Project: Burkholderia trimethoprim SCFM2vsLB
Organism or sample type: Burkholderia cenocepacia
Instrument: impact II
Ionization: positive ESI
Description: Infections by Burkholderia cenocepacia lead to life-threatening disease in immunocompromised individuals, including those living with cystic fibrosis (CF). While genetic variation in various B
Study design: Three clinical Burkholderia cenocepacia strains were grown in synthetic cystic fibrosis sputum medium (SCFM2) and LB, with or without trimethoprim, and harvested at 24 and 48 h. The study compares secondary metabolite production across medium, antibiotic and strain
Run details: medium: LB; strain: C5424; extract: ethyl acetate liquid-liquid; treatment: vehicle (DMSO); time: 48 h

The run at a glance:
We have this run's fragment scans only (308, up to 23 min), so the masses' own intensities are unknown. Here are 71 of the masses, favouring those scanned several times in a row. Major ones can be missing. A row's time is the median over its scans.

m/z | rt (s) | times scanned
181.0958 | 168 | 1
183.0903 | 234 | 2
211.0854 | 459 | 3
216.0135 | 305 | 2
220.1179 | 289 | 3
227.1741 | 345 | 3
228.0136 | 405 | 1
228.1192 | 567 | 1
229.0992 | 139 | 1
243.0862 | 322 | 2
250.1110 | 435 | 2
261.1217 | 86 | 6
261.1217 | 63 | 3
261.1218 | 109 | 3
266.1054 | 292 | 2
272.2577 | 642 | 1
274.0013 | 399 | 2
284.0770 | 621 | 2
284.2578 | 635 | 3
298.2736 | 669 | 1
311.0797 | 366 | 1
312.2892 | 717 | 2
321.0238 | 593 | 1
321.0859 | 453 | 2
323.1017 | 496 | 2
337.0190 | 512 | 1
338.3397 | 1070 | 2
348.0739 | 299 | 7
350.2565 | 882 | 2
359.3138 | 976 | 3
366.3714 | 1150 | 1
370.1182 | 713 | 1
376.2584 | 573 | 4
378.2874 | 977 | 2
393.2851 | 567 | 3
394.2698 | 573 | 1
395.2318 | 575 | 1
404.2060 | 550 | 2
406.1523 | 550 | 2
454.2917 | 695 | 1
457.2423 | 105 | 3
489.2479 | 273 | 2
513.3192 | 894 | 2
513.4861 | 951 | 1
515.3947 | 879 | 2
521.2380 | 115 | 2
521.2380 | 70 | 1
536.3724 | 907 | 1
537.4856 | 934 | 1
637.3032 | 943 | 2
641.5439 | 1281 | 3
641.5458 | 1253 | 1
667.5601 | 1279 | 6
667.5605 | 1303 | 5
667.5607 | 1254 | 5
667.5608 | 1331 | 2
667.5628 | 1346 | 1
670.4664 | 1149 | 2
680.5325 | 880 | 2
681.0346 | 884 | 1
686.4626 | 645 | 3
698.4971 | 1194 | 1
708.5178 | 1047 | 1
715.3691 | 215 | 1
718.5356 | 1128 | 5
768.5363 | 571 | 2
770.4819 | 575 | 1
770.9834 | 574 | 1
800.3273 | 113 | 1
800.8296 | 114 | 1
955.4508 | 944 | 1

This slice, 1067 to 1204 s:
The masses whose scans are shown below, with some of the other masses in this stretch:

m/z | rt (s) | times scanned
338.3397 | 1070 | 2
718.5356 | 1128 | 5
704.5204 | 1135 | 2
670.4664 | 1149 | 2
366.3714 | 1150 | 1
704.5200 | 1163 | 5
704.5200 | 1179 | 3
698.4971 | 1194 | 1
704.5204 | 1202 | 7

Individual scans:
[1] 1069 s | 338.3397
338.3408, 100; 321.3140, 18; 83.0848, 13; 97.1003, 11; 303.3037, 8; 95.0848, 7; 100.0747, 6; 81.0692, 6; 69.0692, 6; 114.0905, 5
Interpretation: Lipid FA 22:1 amide (C22H43NO, [M+H]+), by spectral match. (fatty acid amide).
Peak assignments:
69.0692 C5H9+
81.0692 C6H9+
83.0848 C6H11+
95.0848 C7H11+
97.1003 C7H13+
100.0747 C5H10NO+
114.0905 C6H12NO+
303.3037 C22H39+
321.3140 C22H41O+
338.3408 precursor

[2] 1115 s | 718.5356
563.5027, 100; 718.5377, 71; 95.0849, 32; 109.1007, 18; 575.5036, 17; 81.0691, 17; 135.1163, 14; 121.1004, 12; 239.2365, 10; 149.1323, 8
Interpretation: The ion is C39H77NO8P+. Likely class: Glycerophospholipids.
Peak assignments:
81.0691 C6H9+
95.0849 C7H11+
109.1007 C8H13+
121.1004 C9H13+
135.1163 C10H15+
149.1323 C11H17+
239.2365 C16H31O+
563.5027 C36H67O4+
575.5036 C37H67O4+
718.5377 precursor

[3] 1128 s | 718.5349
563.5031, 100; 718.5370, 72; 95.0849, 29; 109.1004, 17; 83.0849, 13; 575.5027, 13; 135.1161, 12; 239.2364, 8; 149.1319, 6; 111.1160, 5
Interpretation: The ion is C39H77NO8P+. Likely class: Glycerophospholipids.
Peak assignments:
83.0849 C6H11+
95.0849 C7H11+
109.1004 C8H13+
111.1160 C8H15+
135.1161 C10H15+
149.1319 C11H17+
239.2364 C16H31O+
563.5031 C36H67O4+
575.5027 C37H67O4+
718.5370 precursor

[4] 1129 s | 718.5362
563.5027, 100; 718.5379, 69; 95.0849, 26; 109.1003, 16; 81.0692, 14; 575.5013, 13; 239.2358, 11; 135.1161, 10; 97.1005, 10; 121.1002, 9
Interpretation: The ion is C39H77NO8P+. Likely class: Glycerophospholipids.
Peak assignments:
81.0692 C6H9+
95.0849 C7H11+
97.1005 C7H13+
109.1003 C8H13+
121.1002 C9H13+
135.1161 C10H15+
239.2358 C16H31O+
563.5027 C36H67O4+
575.5013 C37H67O4+
718.5379 precursor

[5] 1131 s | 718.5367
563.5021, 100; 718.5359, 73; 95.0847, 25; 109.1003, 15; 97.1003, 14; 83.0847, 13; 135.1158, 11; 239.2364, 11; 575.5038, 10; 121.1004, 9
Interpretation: The ion is C39H77NO8P+. Likely class: Glycerophospholipids.
Peak assignments:
83.0847 C6H11+
95.0847 C7H11+
97.1003 C7H13+
109.1003 C8H13+
121.1004 C9H13+
135.1158 C10H15+
239.2364 C16H31O+
563.5021 C36H67O4+
575.5038 C37H67O4+
718.5359 precursor

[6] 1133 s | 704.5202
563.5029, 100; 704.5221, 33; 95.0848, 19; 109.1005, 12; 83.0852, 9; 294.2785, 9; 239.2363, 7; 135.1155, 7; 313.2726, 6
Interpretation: Lipid: PE 33:1 (C38H74NO8P, [M+H]+).
Peak assignments:
83.0852 C6H11+
95.0848 C7H11+
109.1005 C8H13+
135.1155 C10H15+
239.2363 C16H31O+
294.2785 C19H36NO+
313.2726 C19H37O3+
563.5029 C36H67O4+
704.5221 precursor

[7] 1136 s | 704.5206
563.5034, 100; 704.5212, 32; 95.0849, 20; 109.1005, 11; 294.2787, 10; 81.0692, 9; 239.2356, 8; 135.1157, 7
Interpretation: Lipid: PE 33:1 (C38H74NO8P, [M+H]+). Sum composition; the individual chains are not resolved.
Peak assignments:
81.0692 C6H9+
95.0849 C7H11+
109.1005 C8H13+
135.1157 C10H15+
239.2356 C16H31O+
294.2787 C19H36NO+
563.5034 C36H67O4+
704.5212 precursor

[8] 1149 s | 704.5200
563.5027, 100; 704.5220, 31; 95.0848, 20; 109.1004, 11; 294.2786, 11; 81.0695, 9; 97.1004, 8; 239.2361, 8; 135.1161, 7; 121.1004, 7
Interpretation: Fragments are those of a phosphatidylethanolamine. Mass fits PE 33:1, C38H74NO8P, as [M+H]+. Only the total of carbons and double bonds is known.
Peak assignments:
81.0695 C6H9+
95.0848 C7H11+
97.1004 C7H13+
109.1004 C8H13+
121.1004 C9H13+
135.1161 C10H15+
239.2361 C16H31O+
294.2786 C19H36NO+
563.5027 C36H67O4+
704.5220 precursor

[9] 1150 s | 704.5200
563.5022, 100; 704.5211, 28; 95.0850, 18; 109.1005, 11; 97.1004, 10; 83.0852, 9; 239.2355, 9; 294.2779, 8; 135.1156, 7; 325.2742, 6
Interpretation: Lipid: PE 33:1 (C38H74NO8P, [M+H]+). Only the total of carbons and double bonds is known.
Peak assignments:
83.0852 C6H11+
95.0850 C7H11+
97.1004 C7H13+
109.1005 C8H13+
135.1156 C10H15+
239.2355 C16H31O+
294.2779 C19H36NO+
563.5022 C36H67O4+
704.5211 precursor

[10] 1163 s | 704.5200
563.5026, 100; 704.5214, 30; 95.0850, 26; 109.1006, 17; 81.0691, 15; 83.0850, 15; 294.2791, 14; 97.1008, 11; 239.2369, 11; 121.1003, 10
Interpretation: Level 3: PE 33:1 | C38H74NO8P | [M+H]+.
Peak assignments:
81.0691 C6H9+
83.0850 C6H11+
95.0850 C7H11+
97.1008 C7H13+
109.1006 C8H13+
121.1003 C9H13+
239.2369 C16H31O+
294.2791 C19H36NO+
563.5026 C36H67O4+
704.5214 precursor

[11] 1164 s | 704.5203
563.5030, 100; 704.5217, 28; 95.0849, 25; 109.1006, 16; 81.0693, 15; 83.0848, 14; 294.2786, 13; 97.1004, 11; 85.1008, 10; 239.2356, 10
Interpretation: phosphatidylethanolamine; PE 33:1; C38H74NO8P; [M+H]+.
Peak assignments:
81.0693 C6H9+
83.0848 C6H11+
85.1008 C6H13+
95.0849 C7H11+
97.1004 C7H13+
109.1006 C8H13+
239.2356 C16H31O+
294.2786 C19H36NO+
563.5030 C36H67O4+
704.5217 precursor

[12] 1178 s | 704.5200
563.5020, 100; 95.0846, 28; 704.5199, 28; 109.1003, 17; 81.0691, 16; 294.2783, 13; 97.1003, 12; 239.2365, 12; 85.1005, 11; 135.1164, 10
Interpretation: Lipid: PE 33:1 (C38H74NO8P, [M+H]+).
Peak assignments:
81.0691 C6H9+
85.1005 C6H13+
95.0846 C7H11+
97.1003 C7H13+
109.1003 C8H13+
135.1164 C10H15+
239.2365 C16H31O+
294.2783 C19H36NO+
563.5020 C36H67O4+
704.5199 precursor

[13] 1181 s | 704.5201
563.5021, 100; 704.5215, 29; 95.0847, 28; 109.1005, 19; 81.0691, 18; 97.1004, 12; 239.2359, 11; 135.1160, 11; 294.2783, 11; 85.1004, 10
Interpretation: PE 33:1, C38H74NO8P, [M+H]+; phosphatidylethanolamine by its class-specific fragments. Only the total of carbons and double bonds is known.
Peak assignments:
81.0691 C6H9+
85.1004 C6H13+
95.0847 C7H11+
97.1004 C7H13+
109.1005 C8H13+
135.1160 C10H15+
239.2359 C16H31O+
294.2783 C19H36NO+
563.5021 C36H67O4+
704.5215 precursor

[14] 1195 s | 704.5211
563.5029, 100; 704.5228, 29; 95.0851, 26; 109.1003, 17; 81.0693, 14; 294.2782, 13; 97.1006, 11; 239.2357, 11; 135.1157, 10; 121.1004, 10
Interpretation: [M+H]+ of PE 33:1, C38H74NO8P (rule-based lipid annotation). Sum composition; the individual chains are not resolved.
Peak assignments:
81.0693 C6H9+
95.0851 C7H11+
97.1006 C7H13+
109.1003 C8H13+
121.1004 C9H13+
135.1157 C10H15+
239.2357 C16H31O+
294.2782 C19H36NO+
563.5029 C36H67O4+
704.5228 precursor

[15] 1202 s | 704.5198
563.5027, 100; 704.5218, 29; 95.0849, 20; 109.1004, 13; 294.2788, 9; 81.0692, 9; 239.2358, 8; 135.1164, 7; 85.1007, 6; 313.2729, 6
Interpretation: Level 3: PE 33:1 | C38H74NO8P | [M+H]+. Only the total of carbons and double bonds is known.
Peak assignments:
81.0692 C6H9+
85.1007 C6H13+
95.0849 C7H11+
109.1004 C8H13+
135.1164 C10H15+
239.2358 C16H31O+
294.2788 C19H36NO+
313.2729 C19H37O3+
563.5027 C36H67O4+
704.5218 precursor

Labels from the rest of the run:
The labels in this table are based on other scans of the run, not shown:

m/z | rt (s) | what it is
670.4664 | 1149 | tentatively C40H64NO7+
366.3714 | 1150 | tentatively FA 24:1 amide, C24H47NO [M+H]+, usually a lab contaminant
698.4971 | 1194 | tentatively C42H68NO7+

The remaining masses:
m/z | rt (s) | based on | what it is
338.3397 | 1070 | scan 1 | putatively FA 22:1 amide, C22H43NO [M+H]+, usually a lab contaminant
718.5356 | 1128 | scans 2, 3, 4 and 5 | C39H77NO8P+
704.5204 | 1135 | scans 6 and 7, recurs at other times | PE 33:1, C38H74NO8P [M+H]+ (perhaps background, or a peak's tail)
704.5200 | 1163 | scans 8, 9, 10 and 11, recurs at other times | PE 33:1, C38H74NO8P [M+H]+ (perhaps background, or a peak's tail)
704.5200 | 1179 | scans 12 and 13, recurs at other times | PE 33:1, C38H74NO8P [M+H]+ (perhaps background, or a peak's tail)
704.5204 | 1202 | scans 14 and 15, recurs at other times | PE 33:1, C38H74NO8P [M+H]+ (perhaps background, or a peak's tail)